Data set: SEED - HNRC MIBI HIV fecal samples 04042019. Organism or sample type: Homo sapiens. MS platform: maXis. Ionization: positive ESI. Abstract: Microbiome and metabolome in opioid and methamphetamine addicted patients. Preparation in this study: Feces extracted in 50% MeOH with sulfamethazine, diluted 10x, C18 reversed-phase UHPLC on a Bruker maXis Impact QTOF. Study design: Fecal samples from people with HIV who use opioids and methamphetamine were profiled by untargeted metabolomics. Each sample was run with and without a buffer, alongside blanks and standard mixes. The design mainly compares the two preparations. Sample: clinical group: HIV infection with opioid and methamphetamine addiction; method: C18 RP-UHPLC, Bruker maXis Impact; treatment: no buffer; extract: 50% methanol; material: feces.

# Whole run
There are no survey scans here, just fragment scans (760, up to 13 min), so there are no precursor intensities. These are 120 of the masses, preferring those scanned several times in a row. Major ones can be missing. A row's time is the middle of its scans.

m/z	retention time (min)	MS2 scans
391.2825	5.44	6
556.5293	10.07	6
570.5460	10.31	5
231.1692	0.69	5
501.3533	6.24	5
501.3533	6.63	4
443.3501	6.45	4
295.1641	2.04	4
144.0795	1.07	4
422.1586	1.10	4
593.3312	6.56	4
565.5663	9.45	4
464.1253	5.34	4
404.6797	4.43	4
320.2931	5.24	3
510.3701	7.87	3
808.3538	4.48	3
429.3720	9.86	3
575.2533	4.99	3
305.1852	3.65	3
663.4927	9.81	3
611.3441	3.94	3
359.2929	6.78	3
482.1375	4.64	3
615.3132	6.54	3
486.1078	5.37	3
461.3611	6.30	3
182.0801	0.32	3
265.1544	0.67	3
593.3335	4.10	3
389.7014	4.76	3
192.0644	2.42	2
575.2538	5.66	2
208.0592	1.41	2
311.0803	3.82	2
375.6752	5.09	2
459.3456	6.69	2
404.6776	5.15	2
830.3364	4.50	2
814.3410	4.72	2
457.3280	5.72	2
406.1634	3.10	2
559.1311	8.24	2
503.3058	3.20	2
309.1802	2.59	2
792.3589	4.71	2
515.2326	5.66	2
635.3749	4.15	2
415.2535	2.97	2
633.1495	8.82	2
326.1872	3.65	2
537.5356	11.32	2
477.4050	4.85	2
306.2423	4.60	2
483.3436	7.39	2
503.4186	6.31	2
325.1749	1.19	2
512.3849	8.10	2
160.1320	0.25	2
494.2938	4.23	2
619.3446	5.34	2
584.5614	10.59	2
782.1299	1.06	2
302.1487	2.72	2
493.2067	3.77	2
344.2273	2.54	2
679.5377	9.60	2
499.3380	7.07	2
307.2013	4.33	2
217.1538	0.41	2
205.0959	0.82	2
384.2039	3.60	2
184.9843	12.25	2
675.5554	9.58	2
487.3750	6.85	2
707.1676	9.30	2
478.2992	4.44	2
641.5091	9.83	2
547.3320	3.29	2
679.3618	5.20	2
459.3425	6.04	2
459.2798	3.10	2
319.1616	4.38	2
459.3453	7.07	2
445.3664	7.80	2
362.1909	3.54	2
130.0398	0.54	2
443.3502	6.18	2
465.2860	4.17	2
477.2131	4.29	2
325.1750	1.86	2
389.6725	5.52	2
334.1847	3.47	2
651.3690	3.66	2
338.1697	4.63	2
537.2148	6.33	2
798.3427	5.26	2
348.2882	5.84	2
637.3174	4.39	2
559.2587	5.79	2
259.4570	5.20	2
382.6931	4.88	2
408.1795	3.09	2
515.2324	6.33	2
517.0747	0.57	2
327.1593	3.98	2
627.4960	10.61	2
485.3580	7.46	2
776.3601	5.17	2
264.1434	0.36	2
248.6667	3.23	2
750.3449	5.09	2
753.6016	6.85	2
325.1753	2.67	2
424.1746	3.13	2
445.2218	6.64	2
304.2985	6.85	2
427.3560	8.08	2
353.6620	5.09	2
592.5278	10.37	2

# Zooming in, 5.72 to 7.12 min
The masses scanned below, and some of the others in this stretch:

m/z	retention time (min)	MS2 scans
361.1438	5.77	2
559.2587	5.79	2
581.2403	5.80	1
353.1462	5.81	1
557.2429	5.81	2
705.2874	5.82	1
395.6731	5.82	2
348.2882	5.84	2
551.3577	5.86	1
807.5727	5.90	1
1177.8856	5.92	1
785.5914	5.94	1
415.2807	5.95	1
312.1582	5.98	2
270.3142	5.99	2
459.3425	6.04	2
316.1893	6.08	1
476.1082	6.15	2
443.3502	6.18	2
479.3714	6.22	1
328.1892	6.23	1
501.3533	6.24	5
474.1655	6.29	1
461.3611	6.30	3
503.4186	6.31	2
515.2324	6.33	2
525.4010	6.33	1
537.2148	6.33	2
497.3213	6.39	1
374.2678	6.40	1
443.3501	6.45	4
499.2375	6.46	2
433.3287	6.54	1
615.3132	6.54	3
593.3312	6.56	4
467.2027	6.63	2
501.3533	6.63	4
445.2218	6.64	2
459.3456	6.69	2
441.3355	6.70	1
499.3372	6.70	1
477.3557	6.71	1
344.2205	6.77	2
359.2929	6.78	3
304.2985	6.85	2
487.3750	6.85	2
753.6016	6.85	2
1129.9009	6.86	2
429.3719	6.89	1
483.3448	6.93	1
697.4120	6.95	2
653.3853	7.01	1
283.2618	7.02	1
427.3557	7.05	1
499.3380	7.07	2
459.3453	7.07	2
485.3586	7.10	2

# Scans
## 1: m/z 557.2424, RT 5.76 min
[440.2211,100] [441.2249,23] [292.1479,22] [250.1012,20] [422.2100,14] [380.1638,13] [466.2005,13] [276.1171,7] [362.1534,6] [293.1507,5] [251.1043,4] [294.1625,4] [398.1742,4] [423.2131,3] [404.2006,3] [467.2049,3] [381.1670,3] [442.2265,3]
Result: Ion C33H34FN2O5+, likely [M+H]+ of C33H33FN2O5; structure open. Likely class: Pyrroles.
Peak assignments:
  250.1012 C17H13FN+
  276.1171 C19H15FN+
  292.1479 C20H19FN+
  362.1534 C23H21FNO2+
  380.1638 C23H23FNO3+

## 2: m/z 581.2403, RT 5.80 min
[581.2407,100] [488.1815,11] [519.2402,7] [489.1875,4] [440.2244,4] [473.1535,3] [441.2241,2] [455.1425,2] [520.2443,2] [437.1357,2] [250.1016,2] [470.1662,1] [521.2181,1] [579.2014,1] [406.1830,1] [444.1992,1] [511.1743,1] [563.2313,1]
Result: Ion C33H35FN2NaO5+, likely [M+Na]+ of C33H35FN2O5; structure open.
Peak assignments:
  437.1357 C28H21O5+
  519.2402 C32H33FN2NaO2+ (CH2O3 lost)
  581.2407 C33H35FN2NaO5+ precursor

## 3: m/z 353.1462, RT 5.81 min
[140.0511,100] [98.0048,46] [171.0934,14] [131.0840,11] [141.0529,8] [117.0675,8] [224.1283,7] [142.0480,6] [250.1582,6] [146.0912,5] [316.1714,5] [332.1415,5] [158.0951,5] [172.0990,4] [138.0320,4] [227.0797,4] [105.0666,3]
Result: Tentative composition C16H25N4OS2+.
Peak assignments:
  98.0048 C4H4NS+
  117.0675 C9H9+
  131.0840 C10H11+
  140.0511 C7H10NS+
  158.0951 C11H12N+
  171.0934 C8H15N2S+
  250.1582 C15H24NS+

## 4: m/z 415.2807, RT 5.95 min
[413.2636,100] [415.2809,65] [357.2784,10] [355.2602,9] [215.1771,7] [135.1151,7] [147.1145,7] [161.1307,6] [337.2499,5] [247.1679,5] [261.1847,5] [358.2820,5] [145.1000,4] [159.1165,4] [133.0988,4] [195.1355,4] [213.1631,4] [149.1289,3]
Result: The ion is C24H40NaO4+.

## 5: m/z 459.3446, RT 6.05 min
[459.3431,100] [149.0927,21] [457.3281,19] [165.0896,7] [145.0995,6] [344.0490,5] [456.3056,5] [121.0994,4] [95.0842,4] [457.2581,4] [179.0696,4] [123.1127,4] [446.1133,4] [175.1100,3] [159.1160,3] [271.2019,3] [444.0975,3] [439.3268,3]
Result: Tentative composition C29H47O4+. A better scan would help confirm this.

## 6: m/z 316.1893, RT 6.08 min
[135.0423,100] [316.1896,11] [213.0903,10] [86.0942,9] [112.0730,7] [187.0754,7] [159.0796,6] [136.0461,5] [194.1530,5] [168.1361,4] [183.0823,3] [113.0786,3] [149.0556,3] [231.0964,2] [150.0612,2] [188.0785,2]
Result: The ion is C19H26NO3+. A better scan would help confirm this.
Peak assignments:
  135.0423 C8H7O2+
  159.0796 C11H11O+
  194.1530 C12H20NO+
  213.0903 C14H13O2+
  316.1896 C19H26NO3+ precursor

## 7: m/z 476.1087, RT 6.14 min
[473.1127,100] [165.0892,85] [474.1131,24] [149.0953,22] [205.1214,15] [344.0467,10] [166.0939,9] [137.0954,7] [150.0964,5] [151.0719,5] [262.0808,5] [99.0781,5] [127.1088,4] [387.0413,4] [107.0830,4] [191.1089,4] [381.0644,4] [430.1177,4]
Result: Small ions: 149.0953 C10H13O+, 137.0954 C9H13O+.

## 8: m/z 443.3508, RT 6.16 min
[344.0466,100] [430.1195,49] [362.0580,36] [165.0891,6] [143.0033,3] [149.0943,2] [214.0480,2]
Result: Tentative composition C29H47O3+. Much of the strong signal is not assigned to this ion.

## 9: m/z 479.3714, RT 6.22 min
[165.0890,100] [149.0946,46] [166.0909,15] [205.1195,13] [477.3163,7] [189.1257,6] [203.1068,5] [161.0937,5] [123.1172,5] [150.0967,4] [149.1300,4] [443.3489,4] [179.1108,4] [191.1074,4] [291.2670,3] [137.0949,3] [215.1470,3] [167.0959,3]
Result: Tentatively Cc1c(C)c2c(c(C)c1O)CCC(C)(CCCC(C)CCCC(C)(O)CCC(O)C(C)(C)O)O2 or a related isomer (C29H50O5, [M+H]+).
Structure candidates for C29H50O5 [M+H]+, most likely first:
  Cc1c(C)c2c(c(C)c1O)CCC(C)(CCCC(C)CCCC(C)(O)CCC(O)C(C)(C)O)O2, p=0.26
  Cc1c(C)c2c(c(C)c1O)CCC(C)(CCCC(CO)CCCC(CO)CCCC(C)CO)O2, p=0.09
  CCC(O)C(O)CCC(C)(O)CCCC(C)CCCC1(C)CCc2c(C)c(O)c(C)c(C)c2O1, p=0.07
  not listed, p=0.58
Peak assignments:
  149.0946 C10H13O+
  149.1300 C11H17+
  161.0937 C11H13O+
  165.0890 C10H13O2+
  189.1257 C13H17O+
  205.1195 C13H17O2+
  443.3489 C29H47O3+ (2 H2O lost)

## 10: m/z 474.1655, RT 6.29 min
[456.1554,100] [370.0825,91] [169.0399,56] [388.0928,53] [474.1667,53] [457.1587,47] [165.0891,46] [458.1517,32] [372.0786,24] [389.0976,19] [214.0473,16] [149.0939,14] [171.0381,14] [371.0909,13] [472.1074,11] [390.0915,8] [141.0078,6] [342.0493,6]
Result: Tentative composition C25H29ClNO6+.
Peak assignments:
  141.0078 C7H6ClO+
  149.0939 C10H13O+
  165.0891 C10H13O2+
  169.0399 C9H10ClO+
  214.0473 C12H8NO3+
  342.0493 C18H13ClNO4+
  370.0825 C20H17ClNO4+
  388.0928 C20H19ClNO5+ (C5H10O lost)
  456.1554 C25H27ClNO5+ (H2O lost)
  474.1667 C25H29ClNO6+ precursor

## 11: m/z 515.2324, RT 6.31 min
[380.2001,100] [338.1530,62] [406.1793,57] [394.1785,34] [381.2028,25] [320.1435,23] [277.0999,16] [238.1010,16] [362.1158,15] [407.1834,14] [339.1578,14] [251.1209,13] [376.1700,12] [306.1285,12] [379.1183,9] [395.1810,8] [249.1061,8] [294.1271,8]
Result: Tentative composition C31H32FN2O4+.
Peak assignments:
  238.1010 C16H13FN+
  249.1061 C18H14F+
  251.1209 C18H16F+
  320.1435 C21H19FNO+
  362.1158 C22H17FNO3+
  376.1700 C24H23FNO2+

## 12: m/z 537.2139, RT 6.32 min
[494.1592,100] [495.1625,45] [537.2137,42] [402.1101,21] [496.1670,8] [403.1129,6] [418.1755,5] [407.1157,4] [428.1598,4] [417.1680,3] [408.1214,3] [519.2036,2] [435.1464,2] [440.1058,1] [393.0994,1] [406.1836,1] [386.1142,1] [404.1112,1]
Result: Ion C31H31FN2NaO4+, likely [M+Na]+ of C31H31FN2O4; structure open. This ion alone may not settle the call.

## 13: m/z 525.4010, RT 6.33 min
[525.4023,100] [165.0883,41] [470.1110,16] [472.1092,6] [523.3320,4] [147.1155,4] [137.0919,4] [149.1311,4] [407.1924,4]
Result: Small ions: 149.1311 C11H17+, 147.1155 C11H15+.

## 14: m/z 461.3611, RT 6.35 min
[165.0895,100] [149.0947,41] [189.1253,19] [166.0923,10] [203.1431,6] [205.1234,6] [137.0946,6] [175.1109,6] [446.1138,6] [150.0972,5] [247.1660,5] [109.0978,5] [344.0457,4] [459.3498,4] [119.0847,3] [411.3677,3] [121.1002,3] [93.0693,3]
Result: Ion C29H49O4+, likely [M+H]+ of C29H48O4; structure open.
Peak assignments:
  137.0946 C9H13O+
  149.0947 C10H13O+
  165.0895 C10H13O2+
  175.1109 C12H15O+
  189.1253 C13H17O+
  247.1660 C16H23O2+

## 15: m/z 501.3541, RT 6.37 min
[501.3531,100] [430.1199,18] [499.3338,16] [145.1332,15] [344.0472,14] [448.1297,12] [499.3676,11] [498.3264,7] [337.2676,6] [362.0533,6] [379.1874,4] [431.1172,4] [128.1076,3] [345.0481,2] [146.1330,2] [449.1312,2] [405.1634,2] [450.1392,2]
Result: Appears at about the same time as scan 9, and the two masses fit one molecule, C29H50O5, as [M+H]+ there and [M+Na]+ here. From this scan alone: Small ions: 145.1332 C7H17N2O+.

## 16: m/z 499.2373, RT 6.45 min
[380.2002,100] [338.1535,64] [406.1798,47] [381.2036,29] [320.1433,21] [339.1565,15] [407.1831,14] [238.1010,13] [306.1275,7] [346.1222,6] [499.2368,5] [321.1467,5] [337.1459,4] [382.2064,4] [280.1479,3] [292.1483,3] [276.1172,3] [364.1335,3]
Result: [M+H]+ of C31H31FN2O3, probably CC(C)c1c(C(=O)Nc2ccccc2)c(-c2ccccc2)c(-c2ccc(F)cc2)n1CCCCC(=O)O. Likely class: Pyrroles.
Structure candidates for C31H31FN2O3 [M+H]+, most likely first:
  CC(C)c1c(C(=O)Nc2ccccc2)c(-c2ccccc2)c(-c2ccc(F)cc2)n1CCCCC(=O)O, p=0.74
  not listed, p=0.26
Peak assignments:
  238.1010 C16H13FN+
  306.1275 C20H17FNO+
  320.1433 C21H19FNO+
  338.1535 C21H21FNO2+
  346.1222 C22H17FNO2+
  380.2002 C24H27FNO2+
  499.2368 C31H32FN2O3+ precursor

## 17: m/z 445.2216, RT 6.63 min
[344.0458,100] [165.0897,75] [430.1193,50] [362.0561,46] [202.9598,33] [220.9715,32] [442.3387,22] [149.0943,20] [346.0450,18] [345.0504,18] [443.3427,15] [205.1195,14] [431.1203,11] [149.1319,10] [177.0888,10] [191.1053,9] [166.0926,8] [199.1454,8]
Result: Small ions: 149.1319 C11H17+.

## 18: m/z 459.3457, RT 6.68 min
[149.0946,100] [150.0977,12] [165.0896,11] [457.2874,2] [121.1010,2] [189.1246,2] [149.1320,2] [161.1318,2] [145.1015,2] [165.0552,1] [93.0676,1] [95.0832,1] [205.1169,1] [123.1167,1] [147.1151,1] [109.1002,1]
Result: Tentative composition C29H47O4+. This ion alone may not settle the call.
Peak assignments:
  149.0946 C10H13O+
  165.0896 C10H13O2+

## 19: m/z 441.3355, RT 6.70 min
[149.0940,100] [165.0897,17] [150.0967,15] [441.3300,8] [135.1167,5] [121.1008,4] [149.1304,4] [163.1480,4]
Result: [M+H]+ of C29H44O3; best candidate, uncertain: Vatiquinone, CC(C)=CCCC(C)=CCCC(C)=CCCC(C)(O)CCC1=C(C)C(=O)C(C)=C(C)C1=O.
Structure candidates for C29H44O3 [M+H]+, most likely first:
  Vatiquinone, CC(C)=CCCC(C)=CCCC(C)=CCCC(C)(O)CCC1=C(C)C(=O)C(C)=C(C)C1=O, p=0.52
  13'-hydroxy-alpha-tocotrienol, CC(=CCCC(C)=CCCC(C)=CCCC1(C)CCc2c(C)c(O)c(C)c(C)c2O1)CO, p=0.08
  CC(C)=CCCC(C)=CCCC(C)=CCCC1(C)CCc2c(CO)c(O)c(C)c(C)c2O1, p=0.04
  CC(C)=CCCC=CCCC(C)=CCCC(C)(O)CC(C)C1=C(C)C(=O)C(C)=C(C)C1=O, p=0.03
  not listed, p=0.33
Peak assignments:
  121.1008 C9H13+
  135.1167 C10H15+
  149.0940 C10H13O+
  149.1304 C11H17+
  165.0897 C10H13O2+
  441.3300 C29H45O3+ precursor

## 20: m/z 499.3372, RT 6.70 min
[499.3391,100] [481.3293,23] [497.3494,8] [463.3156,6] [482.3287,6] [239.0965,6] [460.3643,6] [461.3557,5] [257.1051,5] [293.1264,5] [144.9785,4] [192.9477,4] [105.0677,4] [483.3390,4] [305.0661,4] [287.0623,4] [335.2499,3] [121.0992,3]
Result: Precursor loses 2 H2O to 463.3156.

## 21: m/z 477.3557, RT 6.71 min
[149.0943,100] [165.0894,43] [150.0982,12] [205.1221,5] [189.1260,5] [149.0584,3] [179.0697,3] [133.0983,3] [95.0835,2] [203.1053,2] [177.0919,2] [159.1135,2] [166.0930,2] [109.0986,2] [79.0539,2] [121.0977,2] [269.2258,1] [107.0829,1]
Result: Tentative composition C29H49O5+.
Structure candidates for C29H48O5 [M+H]+, most likely first:
  Cc1c(C)c2c(c(C)c1O)CCC(C)(CCCC(C)CCCC(C)(O)CCCC(C)C(=O)O)O2 (in silico), p=0.09
  CC1=C(C)C(=O)C(CCC(C)(O)CCCC(C)CCCC(C)CCCC(C)C(=O)O)=C(C)C1=O, p=0.04
  not listed, p=0.87
Peak assignments:
  149.0943 C10H13O+
  165.0894 C10H13O2+
  189.1260 C13H17O+

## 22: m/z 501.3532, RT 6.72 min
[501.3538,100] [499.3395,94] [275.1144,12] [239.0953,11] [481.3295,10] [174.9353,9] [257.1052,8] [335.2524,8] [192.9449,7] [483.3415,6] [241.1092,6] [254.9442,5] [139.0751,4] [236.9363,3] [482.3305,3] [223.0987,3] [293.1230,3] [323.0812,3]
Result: Tentative composition C29H50NaO5+.

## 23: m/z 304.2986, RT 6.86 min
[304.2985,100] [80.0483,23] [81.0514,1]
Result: Cetylpyridinium, CCCCCCCCCCCCCCCC[n+]1ccccc1 or a close isomer (C21H38N, [M]+). Likely class: Pyridines and derivatives.
Peak assignments:
  80.0483 C5H6N+
  304.2985 C21H38N+ precursor

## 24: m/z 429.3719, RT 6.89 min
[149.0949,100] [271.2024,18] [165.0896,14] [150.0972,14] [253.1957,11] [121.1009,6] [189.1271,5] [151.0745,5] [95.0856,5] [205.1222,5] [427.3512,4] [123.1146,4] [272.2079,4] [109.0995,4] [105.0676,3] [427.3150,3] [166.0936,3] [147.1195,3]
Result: Ion C29H49O2+, likely [M+H]+ of C29H48O2; structure open. A better scan would help confirm this.
Peak assignments:
  95.0856 C7H11+
  121.1009 C9H13+
  149.0949 C10H13O+
  151.0745 C9H11O2+
  165.0896 C10H13O2+
  271.2024 C19H27O+

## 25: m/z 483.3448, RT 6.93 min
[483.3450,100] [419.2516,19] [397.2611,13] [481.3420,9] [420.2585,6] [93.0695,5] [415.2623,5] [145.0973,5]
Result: Tentative composition C31H47O4+. A better scan would help confirm this.

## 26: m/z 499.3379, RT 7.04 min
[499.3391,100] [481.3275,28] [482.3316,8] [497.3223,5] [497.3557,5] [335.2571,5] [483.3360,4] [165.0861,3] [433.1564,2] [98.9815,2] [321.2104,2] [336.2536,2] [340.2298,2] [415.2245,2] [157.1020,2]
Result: Precursor loses H2O to 481.3275.

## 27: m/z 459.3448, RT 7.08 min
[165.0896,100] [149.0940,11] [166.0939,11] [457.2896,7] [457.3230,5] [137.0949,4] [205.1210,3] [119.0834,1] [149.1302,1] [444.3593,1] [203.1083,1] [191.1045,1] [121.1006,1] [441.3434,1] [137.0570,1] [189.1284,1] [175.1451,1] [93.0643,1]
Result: Ion C29H47O4+, likely [M+H]+ of C29H46O4; structure open. Likely class: Prenol lipids.
Peak assignments:
  137.0949 C9H13O+
  149.0940 C10H13O+
  165.0896 C10H13O2+

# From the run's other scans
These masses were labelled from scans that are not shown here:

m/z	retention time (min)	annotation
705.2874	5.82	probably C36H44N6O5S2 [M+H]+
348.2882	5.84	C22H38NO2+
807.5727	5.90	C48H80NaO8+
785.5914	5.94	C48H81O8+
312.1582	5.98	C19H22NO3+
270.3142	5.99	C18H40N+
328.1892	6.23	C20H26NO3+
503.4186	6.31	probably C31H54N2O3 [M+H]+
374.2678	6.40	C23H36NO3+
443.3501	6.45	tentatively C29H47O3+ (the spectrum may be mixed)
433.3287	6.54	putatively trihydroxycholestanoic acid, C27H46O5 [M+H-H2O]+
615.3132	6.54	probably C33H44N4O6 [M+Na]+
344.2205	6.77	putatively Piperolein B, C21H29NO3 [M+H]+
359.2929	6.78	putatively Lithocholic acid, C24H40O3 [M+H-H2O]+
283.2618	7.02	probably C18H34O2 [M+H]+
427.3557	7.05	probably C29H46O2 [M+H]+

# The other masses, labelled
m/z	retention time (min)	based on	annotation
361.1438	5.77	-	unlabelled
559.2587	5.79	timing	probably [M+H]+ of the molecule that gives 581.2403 (C33H35FN2O5)
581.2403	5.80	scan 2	probably C33H35FN2O5 [M+Na]+
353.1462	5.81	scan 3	tentatively C16H25N4OS2+
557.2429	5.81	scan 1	probably C33H33FN2O5 [M+H]+
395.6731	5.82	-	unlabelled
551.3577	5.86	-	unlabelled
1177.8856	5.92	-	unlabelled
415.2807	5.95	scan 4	probably C24H40NaO4+
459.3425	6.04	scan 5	tentatively C29H47O4+
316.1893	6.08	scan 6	probably C19H26NO3+
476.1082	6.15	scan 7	unlabelled
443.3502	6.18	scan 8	tentatively C29H47O3+ (the spectrum may be mixed)
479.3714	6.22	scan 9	tentatively Cc1c(C)c2c(c(C)c1O)CCC(C)(CCCC(C)CCCC(C)(O)CCC(O)C(C)(C)O)O2 or an isomer, C29H50O5 [M+H]+
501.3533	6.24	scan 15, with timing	probably [M+Na]+ of the molecule that gives 479.3714 (C29H50O5)
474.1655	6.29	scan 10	tentatively C25H29ClNO6+
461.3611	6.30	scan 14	probably C29H48O4 [M+H]+
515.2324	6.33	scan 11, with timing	probably [M+H]+ of the molecule that gives 537.2148 (C31H31FN2O4)
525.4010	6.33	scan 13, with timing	probably [M+Na]+ of the molecule that gives 503.4186 (C31H54N2O3)
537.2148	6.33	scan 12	probably C31H31FN2O4 [M+Na]+
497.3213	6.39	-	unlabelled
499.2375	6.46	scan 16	likely CC(C)c1c(C(=O)Nc2ccccc2)c(-c2ccccc2)c(-c2ccc(F)cc2)n1CCCCC(=O)O, C31H31FN2O3 [M+H]+
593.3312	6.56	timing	probably [M+H]+ of the molecule that gives 615.3132 (C33H44N4O6)
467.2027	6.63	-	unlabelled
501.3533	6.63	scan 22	tentatively C29H50NaO5+
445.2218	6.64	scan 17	unlabelled
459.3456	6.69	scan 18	tentatively C29H47O4+
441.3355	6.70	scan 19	tentatively Vatiquinone, C29H44O3 [M+H]+
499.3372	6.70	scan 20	unlabelled
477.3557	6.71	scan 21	tentatively C29H49O5+
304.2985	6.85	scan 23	Cetylpyridinium or an isomer, C21H38N [M]+, usually a lab contaminant
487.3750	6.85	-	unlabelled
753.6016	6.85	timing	probably [2M+H]+ of the molecule that gives 359.2929 (putatively Lithocholic acid)
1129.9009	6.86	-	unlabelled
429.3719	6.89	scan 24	probably C29H48O2 [M+H]+
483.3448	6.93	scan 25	tentatively C31H47O4+
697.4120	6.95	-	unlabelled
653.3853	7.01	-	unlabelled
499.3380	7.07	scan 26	unlabelled
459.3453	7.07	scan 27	probably C29H46O4 [M+H]+
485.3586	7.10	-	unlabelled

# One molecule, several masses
- At 5.80 min, 2 masses probably come from one molecule, C33H35FN2O5: 581.2403 [M+Na]+ and 559.2587 [M+H]+.
- At 6.22 min, 2 masses probably come from one molecule, tentatively Cc1c(C)c2c(c(C)c1O)CCC(C)(CCCC(C)CCCC(C)(O)CCC(O)C(C)(C)O)O2 or an isomer (C29H50O5): 479.3714 [M+H]+ and 501.3533 [M+Na]+.
- At 6.31 min, 2 masses probably come from one molecule, C31H54N2O3: 503.4186 [M+H]+ and 525.4010 [M+Na]+.
- At 6.33 min, 2 masses probably come from one molecule, C31H31FN2O4: 537.2148 [M+Na]+ and 515.2324 [M+H]+.
- At 6.54 min, 2 masses probably come from one molecule, C33H44N4O6: 615.3132 [M+Na]+ and 593.3312 [M+H]+.
- At 6.78 min, 2 masses probably come from one molecule, putatively Lithocholic acid (C24H40O3): 359.2929 [M+H-H2O]+ and 753.6016 [2M+H]+.